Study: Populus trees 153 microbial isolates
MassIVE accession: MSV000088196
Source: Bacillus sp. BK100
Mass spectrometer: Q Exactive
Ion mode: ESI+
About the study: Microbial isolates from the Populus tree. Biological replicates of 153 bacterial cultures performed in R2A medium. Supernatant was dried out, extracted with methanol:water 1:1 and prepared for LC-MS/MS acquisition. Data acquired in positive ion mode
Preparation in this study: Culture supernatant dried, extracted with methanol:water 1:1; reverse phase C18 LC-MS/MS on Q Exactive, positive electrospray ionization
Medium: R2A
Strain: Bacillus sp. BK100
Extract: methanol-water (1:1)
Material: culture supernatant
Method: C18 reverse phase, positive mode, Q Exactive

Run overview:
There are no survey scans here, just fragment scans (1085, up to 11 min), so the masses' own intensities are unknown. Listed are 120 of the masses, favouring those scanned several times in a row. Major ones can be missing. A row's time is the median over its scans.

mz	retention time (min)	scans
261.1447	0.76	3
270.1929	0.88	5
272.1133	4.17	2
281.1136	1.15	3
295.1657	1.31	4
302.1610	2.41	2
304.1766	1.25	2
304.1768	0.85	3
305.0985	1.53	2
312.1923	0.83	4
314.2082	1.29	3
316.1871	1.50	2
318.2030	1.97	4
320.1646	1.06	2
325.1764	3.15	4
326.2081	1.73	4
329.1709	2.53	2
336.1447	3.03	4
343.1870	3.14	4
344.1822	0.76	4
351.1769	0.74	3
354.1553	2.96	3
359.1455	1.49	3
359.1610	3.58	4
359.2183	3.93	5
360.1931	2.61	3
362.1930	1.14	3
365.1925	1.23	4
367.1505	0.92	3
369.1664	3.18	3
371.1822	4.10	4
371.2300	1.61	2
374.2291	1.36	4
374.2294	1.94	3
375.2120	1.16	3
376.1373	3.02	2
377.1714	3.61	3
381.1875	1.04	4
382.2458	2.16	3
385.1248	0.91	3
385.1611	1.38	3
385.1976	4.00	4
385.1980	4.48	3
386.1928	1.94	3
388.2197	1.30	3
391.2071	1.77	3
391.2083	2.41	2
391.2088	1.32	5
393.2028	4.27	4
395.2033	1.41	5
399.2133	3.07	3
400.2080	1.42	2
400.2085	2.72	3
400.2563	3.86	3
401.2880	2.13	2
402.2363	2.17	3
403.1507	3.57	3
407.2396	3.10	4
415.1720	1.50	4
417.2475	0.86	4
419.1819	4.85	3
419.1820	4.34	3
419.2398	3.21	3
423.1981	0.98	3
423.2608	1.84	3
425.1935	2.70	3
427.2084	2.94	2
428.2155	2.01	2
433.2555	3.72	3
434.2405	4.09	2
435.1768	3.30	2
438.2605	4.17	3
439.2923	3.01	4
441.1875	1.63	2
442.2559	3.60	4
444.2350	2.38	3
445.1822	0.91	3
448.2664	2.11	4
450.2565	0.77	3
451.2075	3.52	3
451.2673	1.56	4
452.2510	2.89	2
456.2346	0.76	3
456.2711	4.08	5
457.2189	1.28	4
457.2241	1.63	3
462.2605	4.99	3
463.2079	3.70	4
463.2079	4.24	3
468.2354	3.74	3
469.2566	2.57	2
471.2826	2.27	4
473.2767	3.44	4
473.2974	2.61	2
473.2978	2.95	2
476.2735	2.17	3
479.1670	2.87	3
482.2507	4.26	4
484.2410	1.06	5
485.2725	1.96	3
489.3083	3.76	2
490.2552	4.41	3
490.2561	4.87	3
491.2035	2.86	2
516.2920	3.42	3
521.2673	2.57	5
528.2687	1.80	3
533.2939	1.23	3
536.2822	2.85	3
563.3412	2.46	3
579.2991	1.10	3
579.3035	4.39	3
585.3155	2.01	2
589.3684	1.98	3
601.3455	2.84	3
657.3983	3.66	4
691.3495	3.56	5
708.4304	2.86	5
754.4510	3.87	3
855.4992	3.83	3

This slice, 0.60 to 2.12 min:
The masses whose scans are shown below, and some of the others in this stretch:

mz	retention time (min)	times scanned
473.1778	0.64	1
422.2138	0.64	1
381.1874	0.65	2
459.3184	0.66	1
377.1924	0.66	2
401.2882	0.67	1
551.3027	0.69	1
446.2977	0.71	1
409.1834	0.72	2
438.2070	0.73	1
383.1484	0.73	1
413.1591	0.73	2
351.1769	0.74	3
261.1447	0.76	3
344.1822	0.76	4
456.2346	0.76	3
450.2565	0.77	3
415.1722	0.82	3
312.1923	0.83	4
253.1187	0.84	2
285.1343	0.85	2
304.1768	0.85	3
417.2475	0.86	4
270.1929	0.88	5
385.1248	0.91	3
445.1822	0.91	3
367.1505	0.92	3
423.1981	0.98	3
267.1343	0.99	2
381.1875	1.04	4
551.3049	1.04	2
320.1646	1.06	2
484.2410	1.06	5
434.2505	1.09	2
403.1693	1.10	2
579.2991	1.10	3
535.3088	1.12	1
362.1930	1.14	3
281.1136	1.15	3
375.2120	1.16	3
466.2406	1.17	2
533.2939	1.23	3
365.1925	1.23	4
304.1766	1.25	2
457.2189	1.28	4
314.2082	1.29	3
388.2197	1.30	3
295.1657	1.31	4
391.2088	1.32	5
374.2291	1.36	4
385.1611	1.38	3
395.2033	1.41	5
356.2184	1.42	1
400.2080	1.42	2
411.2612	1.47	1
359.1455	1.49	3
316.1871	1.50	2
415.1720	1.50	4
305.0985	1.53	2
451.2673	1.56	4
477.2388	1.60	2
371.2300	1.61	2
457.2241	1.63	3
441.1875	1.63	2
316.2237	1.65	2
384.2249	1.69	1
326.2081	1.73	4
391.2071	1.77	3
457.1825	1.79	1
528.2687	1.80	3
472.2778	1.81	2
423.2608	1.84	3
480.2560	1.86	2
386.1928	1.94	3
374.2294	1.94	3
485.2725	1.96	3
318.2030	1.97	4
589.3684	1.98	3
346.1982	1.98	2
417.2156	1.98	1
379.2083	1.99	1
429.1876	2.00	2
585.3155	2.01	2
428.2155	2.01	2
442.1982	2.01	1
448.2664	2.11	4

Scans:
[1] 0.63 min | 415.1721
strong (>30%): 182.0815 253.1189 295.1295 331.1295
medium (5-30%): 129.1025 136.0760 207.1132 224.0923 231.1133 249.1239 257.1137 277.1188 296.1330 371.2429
Likely formula C18H26N2O9 ([M+H]+, ion C18H27N2O9+). Class: Carboxylic acids and derivatives.
Fragment ions:
- 331.1295: C17H19N2O5+
- 295.1295: C14H19N2O5+
- 277.1188: C14H17N2O4+
- 257.1137: C11H17N2O5+
- 253.1189: C12H17N2O4+
- 249.1239: C13H17N2O3+
- 231.1133: C13H15N2O2+
- 224.0923: C11H14NO4+
- 207.1132: C11H15N2O2+
- 182.0815: C9H12NO3+
- 136.0760: C8H10NO+

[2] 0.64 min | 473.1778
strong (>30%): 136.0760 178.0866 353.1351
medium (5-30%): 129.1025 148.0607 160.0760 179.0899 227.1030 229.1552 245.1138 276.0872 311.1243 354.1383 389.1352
Likely formula C20H28N2O11 ([M+H]+, ion C20H29N2O11+). Class: Carboxylic acids and derivatives.
Fragment ions:
- 389.1352: C19H21N2O7+
- 353.1351: C16H21N2O7+
- 311.1243: C14H19N2O6+
- 276.0872: C14H14NO5+
- 245.1138: C10H17N2O5+
- 229.1552: C11H21N2O3+
- 227.1030: C10H15N2O4+
- 178.0866: C10H12NO2+
- 160.0760: C10H10NO+
- 148.0607: C5H10NO4+
- 136.0760: C8H10NO+

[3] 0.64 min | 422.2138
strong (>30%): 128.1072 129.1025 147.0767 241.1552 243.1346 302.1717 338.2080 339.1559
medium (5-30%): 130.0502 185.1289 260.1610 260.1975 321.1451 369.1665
Likely formula C17H31N3O9 ([M+H]+, ion C17H32N3O9+). Class: Carboxylic acids and derivatives.
Fragment ions:
- 369.1665: C17H25N2O7+ loss of 2 H2O + NH3
- 339.1559: C16H23N2O6+
- 321.1451: C16H21N2O5+
- 302.1717: C13H24N3O5+
- 260.1975: C12H26N3O3+
- 260.1610: C11H22N3O4+
- 243.1346: C11H19N2O4+
- 241.1552: C12H21N2O3+
- 185.1289: C9H17N2O2+
- 147.0767: C5H11N2O3+
- 130.0502: C5H8NO3+
- 128.1072: C7H14NO+

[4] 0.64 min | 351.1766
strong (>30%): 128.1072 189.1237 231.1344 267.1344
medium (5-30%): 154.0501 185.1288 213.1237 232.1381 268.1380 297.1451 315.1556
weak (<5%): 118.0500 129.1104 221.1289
Likely formula C14H26N2O8 ([M+H]+, ion C14H27N2O8+).
Fragment ions:
- 315.1556: C14H23N2O6+ loss of 2 H2O
- 297.1451: C14H21N2O5+ loss of 3 H2O
- 267.1344: C13H19N2O4+
- 231.1344: C10H19N2O4+
- 221.1289: C12H17N2O2+
- 213.1237: C10H17N2O3+
- 189.1237: C8H17N2O3+
- 185.1288: C9H17N2O2+
- 154.0501: C7H8NO3+
- 128.1072: C7H14NO+

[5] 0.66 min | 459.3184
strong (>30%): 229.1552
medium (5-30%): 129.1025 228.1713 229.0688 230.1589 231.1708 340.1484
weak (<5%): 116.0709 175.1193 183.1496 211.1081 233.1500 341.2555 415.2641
Ranked ion formulas (unconfirmed): C22H43N4O6+ 0.15. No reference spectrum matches.

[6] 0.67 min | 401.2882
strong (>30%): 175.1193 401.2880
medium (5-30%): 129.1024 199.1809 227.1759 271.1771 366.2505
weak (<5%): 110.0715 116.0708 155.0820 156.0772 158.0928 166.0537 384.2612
Tentatively CCCCC(NC(=O)C(N)C(C)CC)C(=O)NC(CCCN=C(N)N)C(=O)O or a related isomer (C18H36N6O4, [M+H]+). Class: Polypeptides.
Fragment ions:
- 401.2880: C18H37N6O4+ precursor
- 384.2612: C18H34N5O4+ loss of NH3
- 366.2505: C18H32N5O3+ loss of H2O + NH3
- 271.1771: C12H23N4O3+
- 227.1759: C12H23N2O2+
- 199.1809: C11H23N2O+
- 175.1193: C6H15N4O2+
- 158.0928: C6H12N3O2+
- 156.0772: C6H10N3O2+
- 155.0820: C7H11N2O2+
- 116.0708: C5H10NO2+
- 110.0715: C5H8N3+

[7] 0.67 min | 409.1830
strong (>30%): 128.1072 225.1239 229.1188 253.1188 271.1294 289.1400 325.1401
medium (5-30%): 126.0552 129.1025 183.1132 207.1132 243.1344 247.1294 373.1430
Likely formula C16H28N2O10 ([M+H]+, ion C16H29N2O10+).
Fragment ions:
- 325.1401: C15H21N2O6+
- 289.1400: C12H21N2O6+
- 271.1294: C12H19N2O5+
- 247.1294: C10H19N2O5+
- 243.1344: C11H19N2O4+
- 229.1188: C10H17N2O4+
- 225.1239: C11H17N2O3+
- 207.1132: C11H15N2O2+
- 183.1132: C9H15N2O2+
- 128.1072: C7H14NO+
- 126.0552: C6H8NO2+

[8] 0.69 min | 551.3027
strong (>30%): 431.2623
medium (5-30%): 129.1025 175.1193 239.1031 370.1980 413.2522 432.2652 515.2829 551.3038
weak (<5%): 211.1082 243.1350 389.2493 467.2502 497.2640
Precursor loses 2 H2O to 515.2829. No confident formula. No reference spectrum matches.

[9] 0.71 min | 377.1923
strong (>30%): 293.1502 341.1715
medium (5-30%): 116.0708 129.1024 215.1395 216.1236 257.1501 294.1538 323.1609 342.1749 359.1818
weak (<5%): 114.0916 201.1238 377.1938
Likely formula C16H28N2O8 ([M+H]+, ion C16H29N2O8+). Class: Carboxylic acids and derivatives.
Fragment ions:
- 377.1938: C16H29N2O8+ precursor
- 359.1818: C16H27N2O7+ loss of H2O
- 341.1715: C16H25N2O6+ loss of 2 H2O
- 323.1609: C16H23N2O5+ loss of 3 H2O
- 293.1502: C15H21N2O4+
- 257.1501: C12H21N2O4+
- 216.1236: C10H18NO4+
- 215.1395: C10H19N2O3+
- 201.1238: C9H17N2O3+
- 116.0708: C5H10NO2+
- 114.0916: C6H12NO+
Possible structures for C16H28N2O8 [M+H]+ (probability):
- CC(C)C(NCC(=O)C(O)C(O)C(O)CO)C(=O)N1CCCC1C(=O)O (in silico) (0.12)
- other (0.88)

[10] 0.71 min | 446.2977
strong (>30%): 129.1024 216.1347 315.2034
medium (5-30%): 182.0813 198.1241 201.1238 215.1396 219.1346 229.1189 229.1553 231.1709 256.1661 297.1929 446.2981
Likely formula C20H39N5O6 ([M+H]+, ion C20H40N5O6+).
Fragment ions:
- 446.2981: C20H40N5O6+ precursor
- 315.2034: C14H27N4O4+
- 297.1929: C14H25N4O3+
- 256.1661: C12H22N3O3+
- 231.1709: C11H23N2O3+
- 229.1553: C11H21N2O3+
- 229.1189: C10H17N2O4+
- 219.1346: C9H19N2O4+
- 216.1347: C9H18N3O3+
- 215.1396: C10H19N2O3+
- 201.1238: C9H17N2O3+
- 198.1241: C9H16N3O2+
- 182.0813: C9H12NO3+

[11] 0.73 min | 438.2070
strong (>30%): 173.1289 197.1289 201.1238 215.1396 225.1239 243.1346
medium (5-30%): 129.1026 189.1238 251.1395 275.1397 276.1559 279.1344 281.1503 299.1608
Likely formula C17H31N3O10 ([M+H]+, ion C17H32N3O10+). This scan alone may not settle the call.
Fragment ions:
- 299.1608: C14H23N2O5+
- 281.1503: C14H21N2O4+
- 279.1344: C14H19N2O4+
- 276.1559: C11H22N3O5+
- 275.1397: C15H19N2O3+
- 243.1346: C11H19N2O4+
- 225.1239: C11H17N2O3+
- 215.1396: C10H19N2O3+
- 201.1238: C9H17N2O3+
- 197.1289: C10H17N2O2+
- 189.1238: C8H17N2O3+
- 173.1289: C8H17N2O2+

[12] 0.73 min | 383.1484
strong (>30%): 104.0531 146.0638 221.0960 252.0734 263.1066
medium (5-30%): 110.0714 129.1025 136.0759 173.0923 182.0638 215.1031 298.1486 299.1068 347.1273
Likely formula C14H26N2O8S ([M+H]+, ion C14H27N2O8S+). Class: Carboxylic acids and derivatives.
Fragment ions:
- 347.1273: C14H23N2O6S+ loss of 2 H2O
- 299.1068: C13H19N2O4S+
- 263.1066: C10H19N2O4S+
- 252.0734: C11H12N2O5+•
- 221.0960: C8H17N2O3S+
- 215.1031: C9H15N2O4+
- 182.0638: C9H12NOS+
- 173.0923: C7H13N2O3+
- 146.0638: C6H12NOS+
- 136.0759: C8H10NO+
- 104.0531: C4H10NS+

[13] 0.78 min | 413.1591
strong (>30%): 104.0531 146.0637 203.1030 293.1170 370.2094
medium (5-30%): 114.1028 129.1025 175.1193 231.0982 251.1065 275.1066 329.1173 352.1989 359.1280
Precursor loses 3 H2O to 359.1280, C6H10O5 to 251.1065. Low-mass fragments fit 114.1028 C5H12N3+. No confident formula. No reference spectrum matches.

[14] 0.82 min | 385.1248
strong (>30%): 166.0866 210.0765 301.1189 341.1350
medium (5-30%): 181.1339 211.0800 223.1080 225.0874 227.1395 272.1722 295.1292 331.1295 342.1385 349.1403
Precursor loses CO2 to 341.1350. Low-mass fragments fit 166.0866 C9H12NO2+. No confident formula. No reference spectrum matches.

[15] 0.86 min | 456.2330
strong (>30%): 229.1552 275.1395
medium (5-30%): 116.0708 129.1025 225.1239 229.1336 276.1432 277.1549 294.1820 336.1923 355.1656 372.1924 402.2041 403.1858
Likely formula C21H33N3O8 ([M+H]+, ion C21H34N3O8+). Class: Carboxylic acids and derivatives.
Fragment ions:
- 403.1858: C21H27N2O6+ loss of 2 H2O + NH3
- 402.2041: C21H28N3O5+ loss of 3 H2O
- 372.1924: C20H26N3O4+
- 355.1656: C20H23N2O4+
- 336.1923: C17H26N3O4+
- 294.1820: C15H24N3O3+
- 277.1549: C15H21N2O3+
- 275.1395: C15H19N2O3+
- 229.1552: C11H21N2O3+
- 229.1336: C14H17N2O+
- 225.1239: C11H17N2O3+
- 116.0708: C5H10NO2+

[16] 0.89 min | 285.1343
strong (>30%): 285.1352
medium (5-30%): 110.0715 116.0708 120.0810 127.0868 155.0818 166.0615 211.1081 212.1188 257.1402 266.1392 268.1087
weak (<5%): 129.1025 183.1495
Best ion formula, uncertain: C15H17N4O2+.
Fragment ions:
- 285.1352: C15H17N4O2+ precursor
- 268.1087: C15H14N3O2+ loss of NH3
- 257.1402: C14H17N4O+ loss of CO
- 212.1188: C13H14N3+ loss of C2H3NO2
- 166.0615: C7H8N3O2+
- 155.0818: C7H11N2O2+
- 127.0868: C6H11N2O+
- 116.0708: C5H10NO2+
- 110.0715: C5H8N3+
Possible structures (probability):
- CYCLO(-HIS-PHE), O=C1NC(Cc2cnc[nH]2)C(=O)NC1Cc1ccccc1 as [M+H]+ (0.27)
- Phe-his, NC(Cc1ccccc1)C(=O)NC(Cc1cnc[nH]1)C(=O)O as [M+H-H2O]+ (0.09)
- other (0.64)

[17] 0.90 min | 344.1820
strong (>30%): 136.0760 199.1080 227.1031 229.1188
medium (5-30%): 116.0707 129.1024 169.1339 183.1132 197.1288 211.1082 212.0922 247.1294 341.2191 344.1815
Tentatively Pro-Glu-Val, CC(C)C(NC(=O)C(CCC(=O)O)NC(=O)C1CCCN1)C(=O)O or a related isomer (C15H25N3O6, [M+H]+).
Fragment ions:
- 344.1815: C15H26N3O6+ precursor
- 247.1294: C10H19N2O5+ loss of C5H7NO
- 229.1188: C10H17N2O4+
- 227.1031: C10H15N2O4+
- 212.0922: C10H14NO4+
- 211.1082: C10H15N2O3+
- 199.1080: C9H15N2O3+
- 197.1288: C10H17N2O2+
- 183.1132: C9H15N2O2+
- 169.1339: C9H17N2O+
- 136.0760: C8H10NO+
- 116.0707: C5H10NO2+
Possible structures for C15H25N3O6 [M+H]+ (probability):
- Pro-Glu-Val, CC(C)C(NC(=O)C(CCC(=O)O)NC(=O)C1CCCN1)C(=O)O (0.43)
- other (0.57)

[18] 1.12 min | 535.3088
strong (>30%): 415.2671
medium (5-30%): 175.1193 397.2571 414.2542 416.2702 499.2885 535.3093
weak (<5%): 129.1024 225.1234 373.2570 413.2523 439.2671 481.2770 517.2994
Best ion formula, uncertain: C22H43N6O9+. This ion alone may not settle the call.
Fragment ions:
- 535.3093: C22H43N6O9+ precursor
- 499.2885: C22H39N6O7+ loss of 2 H2O
- 415.2671: C18H35N6O5+
- 397.2571: C18H33N6O4+
- 373.2570: C16H33N6O4+
- 175.1193: C6H15N4O2+

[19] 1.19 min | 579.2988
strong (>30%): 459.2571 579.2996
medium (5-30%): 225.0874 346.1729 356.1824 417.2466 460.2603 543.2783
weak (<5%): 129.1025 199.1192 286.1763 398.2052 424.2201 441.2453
No confident formula. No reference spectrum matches.

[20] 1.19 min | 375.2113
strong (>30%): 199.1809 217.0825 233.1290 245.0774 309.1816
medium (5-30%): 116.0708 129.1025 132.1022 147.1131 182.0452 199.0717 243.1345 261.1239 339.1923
Best ion formula, uncertain: C17H31N2O7+. This scan alone may not settle the call.
Fragment ions:
- 339.1923: C17H27N2O5+ loss of 2 H2O
- 309.1816: C16H25N2O4+
- 261.1239: C14H17N2O3+
- 245.0774: C9H13N2O6+
- 243.1345: C11H19N2O4+
- 217.0825: C8H13N2O5+
- 199.1809: C11H23N2O+
- 199.0717: C8H11N2O4+
- 182.0452: C8H8NO4+
- 147.1131: C6H15N2O2+
- 132.1022: C6H14NO2+
- 116.0708: C5H10NO2+

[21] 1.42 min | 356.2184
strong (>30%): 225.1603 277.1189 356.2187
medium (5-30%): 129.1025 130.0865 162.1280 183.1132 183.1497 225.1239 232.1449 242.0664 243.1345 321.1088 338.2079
The ion is C17H30N3O5+. This ion alone may not settle the call.
Fragment ions:
- 356.2187: C17H30N3O5+ precursor
- 338.2079: C17H28N3O4+ loss of H2O
- 243.1345: C11H19N2O4+
- 225.1603: C12H21N2O2+
- 225.1239: C11H17N2O3+
- 183.1497: C10H19N2O+
- 183.1132: C9H15N2O2+
- 162.1280: C11H16N+
- 130.0865: C6H12NO2+

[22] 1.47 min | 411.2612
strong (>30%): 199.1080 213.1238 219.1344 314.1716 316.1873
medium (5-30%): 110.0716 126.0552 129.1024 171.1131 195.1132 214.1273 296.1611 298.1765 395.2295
Low-mass fragments fit 171.1131 C8H15N2O2+, 126.0552 C6H8NO2+, 110.0716 C5H8N3+. No confident formula. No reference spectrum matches.

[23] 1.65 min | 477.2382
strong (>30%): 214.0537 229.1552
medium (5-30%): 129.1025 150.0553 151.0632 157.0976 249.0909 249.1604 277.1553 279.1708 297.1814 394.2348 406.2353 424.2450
Likely formula C20H36N4O7S ([M+H]+, ion C20H37N4O7S+). Class: Polypeptides.
Fragment ions:
- 394.2348: C20H32N3O5+
- 297.1814: C15H25N2O4+
- 279.1708: C15H23N2O3+
- 277.1553: C15H21N2O3+
- 249.1604: C14H21N2O2+
- 229.1552: C11H21N2O3+
- 214.0537: C9H12NO3S+
- 157.0976: C7H13N2O2+
- 150.0553: C8H8NO2+
Possible structures for C20H36N4O7S [M+H]+ (probability):
- CCC(C)C(NC(=O)C1CCCN1C(=O)C(CCS(C)=O)NC(=O)C(N)C(C)O)C(=O)O (in silico) (0.08)
- CC(C)CC(NC(=O)C1CCCN1C(=O)C(CCS(C)=O)NC(=O)C(N)C(C)O)C(=O)O (in silico) (0.03)
- other (0.89)

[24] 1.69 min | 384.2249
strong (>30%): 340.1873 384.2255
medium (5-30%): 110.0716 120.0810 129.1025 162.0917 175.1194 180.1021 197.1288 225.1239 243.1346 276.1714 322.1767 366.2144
Precursor loses H2O to 366.2144. Ranked ion formulas (unconfirmed): C17H30N5O5+ 0.76. Top candidate: [M+H]+ of C17H29N5O5. Assuming C17H30N5O5+: fragment formulas: 366.2144 C17H28N5O4+, 340.1873 C16H26N3O5+, 322.1767 C16H24N3O4+, 276.1714 C15H22N3O2+, 243.1346 C11H19N2O4+, 225.1239 C11H17N2O3+, 197.1288 C10H17N2O2+, 180.1021 C10H14NO2+, 175.1194 C6H15N4O2+, 162.0917 C10H12NO+, 110.0716 C5H8N3+. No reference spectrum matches.

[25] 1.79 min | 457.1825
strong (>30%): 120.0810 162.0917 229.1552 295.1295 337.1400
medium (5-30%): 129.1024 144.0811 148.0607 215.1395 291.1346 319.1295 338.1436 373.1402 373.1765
Likely formula C20H28N2O10 ([M+H]+, ion C20H29N2O10+).
Fragment ions:
- 373.1402: C19H21N2O6+
- 337.1400: C16H21N2O6+
- 319.1295: C16H19N2O5+
- 295.1295: C14H19N2O5+
- 291.1346: C15H19N2O4+
- 229.1552: C11H21N2O3+
- 215.1395: C10H19N2O3+
- 162.0917: C10H12NO+
- 148.0607: C5H10NO4+
- 144.0811: C10H10N+

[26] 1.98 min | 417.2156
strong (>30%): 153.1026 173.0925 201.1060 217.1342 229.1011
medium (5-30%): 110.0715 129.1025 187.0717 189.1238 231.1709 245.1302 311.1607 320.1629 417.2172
Likely formula C18H32N4O5S ([M+H]+, ion C18H33N4O5S+). This scan alone may not settle the call.
Fragment ions:
- 417.2172: C18H33N4O5S+ precursor
- 320.1629: C13H26N3O4S+ loss of C5H7NO
- 311.1607: C15H23N2O5+
- 231.1709: C11H23N2O3+
- 217.1342: C13H17N2O+
- 201.1060: C9H17N2OS+
- 189.1238: C8H17N2O3+
- 187.0717: C7H11N2O4+
- 173.0925: C7H13N2O3+
- 153.1026: C8H13N2O+
- 110.0715: C5H8N3+

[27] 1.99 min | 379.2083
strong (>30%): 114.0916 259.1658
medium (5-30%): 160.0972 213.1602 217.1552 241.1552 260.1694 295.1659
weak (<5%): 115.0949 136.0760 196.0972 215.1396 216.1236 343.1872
Likely formula C16H30N2O8 ([M+H]+, ion C16H31N2O8+).
Fragment ions:
- 295.1659: C15H23N2O4+
- 259.1658: C12H23N2O4+
- 241.1552: C12H21N2O3+
- 217.1552: C10H21N2O3+
- 215.1396: C10H19N2O3+
- 213.1602: C11H21N2O2+
- 160.0972: C7H14NO3+
- 114.0916: C6H12NO+

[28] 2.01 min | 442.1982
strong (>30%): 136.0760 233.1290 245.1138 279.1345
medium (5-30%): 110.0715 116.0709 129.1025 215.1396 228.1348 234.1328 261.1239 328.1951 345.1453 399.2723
Tentatively Pro-Tyr-Tyr, O=C(O)C(Cc1ccc(O)cc1)NC(=O)C(Cc1ccc(O)cc1)NC(=O)C1CCCN1 or a related isomer (C23H27N3O6, [M+H]+).
Fragment ions:
- 345.1453: C18H21N2O5+ loss of C5H7NO
- 279.1345: C14H19N2O4+
- 261.1239: C14H17N2O3+
- 245.1138: C10H17N2O5+
- 233.1290: C13H17N2O2+
- 228.1348: C10H18N3O3+
- 215.1396: C10H19N2O3+
- 136.0760: C8H10NO+
- 116.0709: C5H10NO2+
- 110.0715: C5H8N3+
Possible structures for C23H27N3O6 [M+H]+ (probability):
- Pro-Tyr-Tyr, O=C(O)C(Cc1ccc(O)cc1)NC(=O)C(Cc1ccc(O)cc1)NC(=O)C1CCCN1 (0.38)
- other (0.62)

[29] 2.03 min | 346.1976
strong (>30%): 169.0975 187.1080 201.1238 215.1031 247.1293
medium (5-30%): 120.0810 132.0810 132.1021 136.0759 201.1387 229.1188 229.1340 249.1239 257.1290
Tentatively Ile-Asp-Val, CCC(C)C(N)C(=O)NC(CC(=O)O)C(=O)NC(C(=O)O)C(C)C or a related isomer (C15H27N3O6, [M+H]+). Class: Polypeptides.
Fragment ions:
- 257.1290: C15H17N2O2+
- 249.1239: C13H17N2O3+
- 247.1293: C10H19N2O5+ loss of C5H9NO
- 229.1340: C14H17N2O+
- 229.1188: C10H17N2O4+
- 215.1031: C9H15N2O4+
- 201.1387: C13H17N2+
- 201.1238: C9H17N2O3+
- 187.1080: C8H15N2O3+
- 169.0975: C8H13N2O2+
- 136.0759: C8H10NO+
- 132.1021: C6H14NO2+
- 132.0810: C9H10N+

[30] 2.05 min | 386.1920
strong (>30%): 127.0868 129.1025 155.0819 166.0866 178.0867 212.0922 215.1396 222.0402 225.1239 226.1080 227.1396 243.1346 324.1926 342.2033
Likely formula C17H27N3O7 ([M+H]+, ion C17H28N3O7+). This scan alone may not settle the call.
Fragment ions:
- 342.2033: C16H28N3O5+ loss of CO2
- 324.1926: C16H26N3O4+ loss of CH2O3
- 243.1346: C11H19N2O4+
- 227.1396: C11H19N2O3+
- 226.1080: C11H16NO4+
- 225.1239: C11H17N2O3+
- 215.1396: C10H19N2O3+
- 212.0922: C10H14NO4+
- 178.0867: C10H12NO2+
- 166.0866: C9H12NO2+
- 155.0819: C7H11N2O2+
- 127.0868: C6H11N2O+

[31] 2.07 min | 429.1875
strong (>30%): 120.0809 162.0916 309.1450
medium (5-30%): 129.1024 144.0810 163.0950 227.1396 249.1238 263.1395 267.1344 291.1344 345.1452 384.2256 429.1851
Likely formula C19H28N2O9 ([M+H]+, ion C19H29N2O9+). This scan alone may not settle the call.
Fragment ions:
- 429.1851: C19H29N2O9+ precursor
- 345.1452: C18H21N2O5+
- 309.1450: C15H21N2O5+
- 291.1344: C15H19N2O4+
- 267.1344: C13H19N2O4+
- 263.1395: C14H19N2O3+
- 249.1238: C13H17N2O3+
- 227.1396: C11H19N2O3+
- 162.0916: C10H12NO+
- 144.0810: C10H10N+

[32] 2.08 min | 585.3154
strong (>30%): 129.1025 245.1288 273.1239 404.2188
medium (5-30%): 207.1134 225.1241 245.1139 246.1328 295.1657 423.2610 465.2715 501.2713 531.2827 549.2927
Precursor loses 3 H2O to 531.2827. Ranked ion formulas (unconfirmed): C27H45N4O10+ 0.12. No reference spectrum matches.

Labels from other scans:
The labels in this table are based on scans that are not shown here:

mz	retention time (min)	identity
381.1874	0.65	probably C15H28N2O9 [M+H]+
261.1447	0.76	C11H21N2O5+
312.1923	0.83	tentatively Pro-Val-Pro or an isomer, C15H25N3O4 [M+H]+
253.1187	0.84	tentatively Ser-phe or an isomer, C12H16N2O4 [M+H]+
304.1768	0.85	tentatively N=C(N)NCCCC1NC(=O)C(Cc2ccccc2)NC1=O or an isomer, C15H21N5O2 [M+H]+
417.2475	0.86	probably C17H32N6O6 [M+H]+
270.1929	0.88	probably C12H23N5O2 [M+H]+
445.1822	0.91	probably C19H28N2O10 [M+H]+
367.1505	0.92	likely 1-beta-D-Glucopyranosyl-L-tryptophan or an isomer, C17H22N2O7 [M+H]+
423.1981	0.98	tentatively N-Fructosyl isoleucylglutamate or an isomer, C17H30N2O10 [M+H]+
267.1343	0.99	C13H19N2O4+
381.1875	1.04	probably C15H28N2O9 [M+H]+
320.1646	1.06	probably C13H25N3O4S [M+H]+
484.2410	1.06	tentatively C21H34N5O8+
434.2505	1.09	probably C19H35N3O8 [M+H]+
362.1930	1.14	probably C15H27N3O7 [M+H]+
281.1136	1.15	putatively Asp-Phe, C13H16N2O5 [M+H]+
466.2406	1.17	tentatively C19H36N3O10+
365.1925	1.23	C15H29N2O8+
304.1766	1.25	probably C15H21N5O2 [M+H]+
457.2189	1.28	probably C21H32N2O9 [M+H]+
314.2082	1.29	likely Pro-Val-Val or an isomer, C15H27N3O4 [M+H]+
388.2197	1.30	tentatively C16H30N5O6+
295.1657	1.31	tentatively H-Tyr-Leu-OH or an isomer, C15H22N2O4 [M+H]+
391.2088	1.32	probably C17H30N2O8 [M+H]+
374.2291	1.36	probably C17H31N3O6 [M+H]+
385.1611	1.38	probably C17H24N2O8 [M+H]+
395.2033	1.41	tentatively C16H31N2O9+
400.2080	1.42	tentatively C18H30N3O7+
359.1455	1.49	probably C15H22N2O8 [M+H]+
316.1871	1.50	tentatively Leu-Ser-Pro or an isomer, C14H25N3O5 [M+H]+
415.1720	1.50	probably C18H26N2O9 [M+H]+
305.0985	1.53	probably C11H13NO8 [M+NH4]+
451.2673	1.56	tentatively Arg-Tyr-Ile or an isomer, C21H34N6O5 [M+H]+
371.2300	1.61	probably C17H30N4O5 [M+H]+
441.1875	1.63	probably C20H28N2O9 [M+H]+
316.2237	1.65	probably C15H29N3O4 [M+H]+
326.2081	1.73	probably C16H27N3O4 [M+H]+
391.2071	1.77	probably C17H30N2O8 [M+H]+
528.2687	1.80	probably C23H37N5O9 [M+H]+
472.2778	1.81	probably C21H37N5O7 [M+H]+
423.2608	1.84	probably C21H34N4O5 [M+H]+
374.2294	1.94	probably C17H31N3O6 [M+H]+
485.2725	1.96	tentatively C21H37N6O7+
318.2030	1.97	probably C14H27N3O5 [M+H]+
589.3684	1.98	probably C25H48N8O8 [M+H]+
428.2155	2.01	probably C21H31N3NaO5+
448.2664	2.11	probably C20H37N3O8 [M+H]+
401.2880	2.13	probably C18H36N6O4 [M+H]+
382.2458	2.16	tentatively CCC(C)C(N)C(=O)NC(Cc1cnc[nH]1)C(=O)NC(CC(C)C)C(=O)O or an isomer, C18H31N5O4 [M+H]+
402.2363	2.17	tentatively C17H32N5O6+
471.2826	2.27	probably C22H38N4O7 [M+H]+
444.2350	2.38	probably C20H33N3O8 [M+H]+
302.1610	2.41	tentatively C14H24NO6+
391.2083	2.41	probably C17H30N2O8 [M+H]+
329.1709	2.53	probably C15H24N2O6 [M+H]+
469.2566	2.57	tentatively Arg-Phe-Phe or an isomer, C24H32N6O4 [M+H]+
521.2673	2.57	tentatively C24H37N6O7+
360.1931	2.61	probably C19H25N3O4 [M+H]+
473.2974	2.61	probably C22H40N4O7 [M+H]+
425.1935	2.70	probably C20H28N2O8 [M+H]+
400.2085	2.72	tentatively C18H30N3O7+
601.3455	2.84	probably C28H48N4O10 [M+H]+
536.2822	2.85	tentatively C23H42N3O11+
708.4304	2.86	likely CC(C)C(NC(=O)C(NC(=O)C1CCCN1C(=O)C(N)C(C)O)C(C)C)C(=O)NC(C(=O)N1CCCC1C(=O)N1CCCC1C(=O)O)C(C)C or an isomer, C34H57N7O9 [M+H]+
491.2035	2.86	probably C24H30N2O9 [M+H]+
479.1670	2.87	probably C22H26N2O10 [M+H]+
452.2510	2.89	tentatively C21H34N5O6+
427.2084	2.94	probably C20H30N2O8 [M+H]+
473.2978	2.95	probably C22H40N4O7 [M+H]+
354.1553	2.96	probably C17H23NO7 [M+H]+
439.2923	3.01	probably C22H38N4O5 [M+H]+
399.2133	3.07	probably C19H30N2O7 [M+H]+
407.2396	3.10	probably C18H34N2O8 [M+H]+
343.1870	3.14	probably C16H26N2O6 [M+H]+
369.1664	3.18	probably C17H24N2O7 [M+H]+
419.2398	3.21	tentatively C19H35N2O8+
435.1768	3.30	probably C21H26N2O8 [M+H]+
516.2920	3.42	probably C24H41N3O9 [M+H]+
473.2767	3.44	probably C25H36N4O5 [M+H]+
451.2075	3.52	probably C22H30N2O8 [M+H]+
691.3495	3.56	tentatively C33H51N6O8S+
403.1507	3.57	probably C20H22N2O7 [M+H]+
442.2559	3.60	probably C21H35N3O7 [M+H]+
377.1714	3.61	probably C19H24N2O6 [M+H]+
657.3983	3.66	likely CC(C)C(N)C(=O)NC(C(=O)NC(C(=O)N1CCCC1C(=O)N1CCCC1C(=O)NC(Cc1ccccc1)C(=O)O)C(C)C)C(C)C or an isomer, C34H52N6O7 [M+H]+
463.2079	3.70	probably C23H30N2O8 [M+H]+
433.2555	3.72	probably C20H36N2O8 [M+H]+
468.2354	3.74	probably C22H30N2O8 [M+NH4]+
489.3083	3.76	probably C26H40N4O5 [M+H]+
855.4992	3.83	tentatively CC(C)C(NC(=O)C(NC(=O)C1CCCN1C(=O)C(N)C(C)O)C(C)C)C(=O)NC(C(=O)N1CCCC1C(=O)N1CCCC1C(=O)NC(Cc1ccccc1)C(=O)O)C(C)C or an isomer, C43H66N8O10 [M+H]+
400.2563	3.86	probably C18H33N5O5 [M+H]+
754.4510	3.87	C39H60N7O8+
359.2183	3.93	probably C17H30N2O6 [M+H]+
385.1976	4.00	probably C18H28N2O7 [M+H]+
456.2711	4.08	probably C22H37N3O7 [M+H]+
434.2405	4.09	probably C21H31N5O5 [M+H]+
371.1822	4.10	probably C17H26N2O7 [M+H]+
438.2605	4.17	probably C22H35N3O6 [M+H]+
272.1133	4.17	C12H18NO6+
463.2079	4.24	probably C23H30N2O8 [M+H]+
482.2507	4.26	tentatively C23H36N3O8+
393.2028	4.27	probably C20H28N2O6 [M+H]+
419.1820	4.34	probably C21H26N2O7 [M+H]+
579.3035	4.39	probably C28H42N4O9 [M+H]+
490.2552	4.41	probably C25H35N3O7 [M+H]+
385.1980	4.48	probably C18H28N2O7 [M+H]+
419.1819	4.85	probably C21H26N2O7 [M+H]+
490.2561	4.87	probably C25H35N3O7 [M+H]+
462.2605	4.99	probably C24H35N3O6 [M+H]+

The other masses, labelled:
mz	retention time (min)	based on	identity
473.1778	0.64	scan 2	probably C20H28N2O11 [M+H]+
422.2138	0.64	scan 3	probably C17H31N3O9 [M+H]+
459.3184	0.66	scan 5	unknown
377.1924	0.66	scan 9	probably C16H28N2O8 [M+H]+
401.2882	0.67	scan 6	tentatively CCCCC(NC(=O)C(N)C(C)CC)C(=O)NC(CCCN=C(N)N)C(=O)O or an isomer, C18H36N6O4 [M+H]+
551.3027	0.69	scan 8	unknown
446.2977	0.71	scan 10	probably C20H39N5O6 [M+H]+
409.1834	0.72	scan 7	probably C16H28N2O10 [M+H]+
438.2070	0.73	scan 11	probably C17H31N3O10 [M+H]+
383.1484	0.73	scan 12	probably C14H26N2O8S [M+H]+
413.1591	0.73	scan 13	unknown
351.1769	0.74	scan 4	probably C14H26N2O8 [M+H]+
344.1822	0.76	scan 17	tentatively Pro-Glu-Val or an isomer, C15H25N3O6 [M+H]+
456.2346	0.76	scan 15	probably C21H33N3O8 [M+H]+
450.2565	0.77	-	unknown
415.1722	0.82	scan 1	probably C18H26N2O9 [M+H]+
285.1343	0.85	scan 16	tentatively C15H17N4O2+
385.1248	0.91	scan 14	unknown
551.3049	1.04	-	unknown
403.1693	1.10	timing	probably [M+Na]+ of the molecule that gives 381.1875 (C15H28N2O9)
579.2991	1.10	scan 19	unknown
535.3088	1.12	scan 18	tentatively C22H43N6O9+
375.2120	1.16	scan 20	tentatively C17H31N2O7+
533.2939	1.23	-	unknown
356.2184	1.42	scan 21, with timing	probably [M+H-H2O]+ of the molecule that gives 374.2291 (C17H31N3O6)
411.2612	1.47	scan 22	unknown
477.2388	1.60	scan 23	probably C20H36N4O7S [M+H]+
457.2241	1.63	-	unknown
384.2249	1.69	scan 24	unknown
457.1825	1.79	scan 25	probably C20H28N2O10 [M+H]+
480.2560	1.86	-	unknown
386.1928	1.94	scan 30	probably C17H27N3O7 [M+H]+
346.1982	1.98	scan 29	tentatively Ile-Asp-Val or an isomer, C15H27N3O6 [M+H]+
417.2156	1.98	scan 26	probably C18H32N4O5S [M+H]+
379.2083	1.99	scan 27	probably C16H30N2O8 [M+H]+
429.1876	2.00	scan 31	probably C19H28N2O9 [M+H]+
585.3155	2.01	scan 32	unknown
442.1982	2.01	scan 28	tentatively Pro-Tyr-Tyr or an isomer, C23H27N3O6 [M+H]+
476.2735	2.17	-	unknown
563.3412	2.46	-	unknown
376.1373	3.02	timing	probably [M+Na]+ of the molecule that gives 354.1553 (C17H23NO7)
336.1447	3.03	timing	probably [M+H-H2O]+ of the molecule that gives 354.1553 (C17H23NO7)
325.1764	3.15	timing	probably [M+H-H2O]+ of the molecule that gives 343.1870 (C16H26N2O6)
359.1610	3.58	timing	probably [M+H-H2O]+ of the molecule that gives 377.1714 (C19H24N2O6)

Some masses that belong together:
- At 1.04 min, 2 masses probably come from one molecule, C15H28N2O9: 381.1875 [M+H]+ and 403.1693 [M+Na]+.
- At 1.36 min, 2 masses probably come from one molecule, C17H31N3O6: 374.2291 [M+H]+ and 356.2184 [M+H-H2O]+.
- At 2.96 min, 3 masses probably come from one molecule, C17H23NO7: 354.1553 [M+H]+, 376.1373 [M+Na]+ and 336.1447 [M+H-H2O]+.
- At 3.14 min, 2 masses probably come from one molecule, C16H26N2O6: 343.1870 [M+H]+ and 325.1764 [M+H-H2O]+.
- At 3.61 min, 2 masses probably come from one molecule, C19H24N2O6: 377.1714 [M+H]+ and 359.1610 [M+H-H2O]+.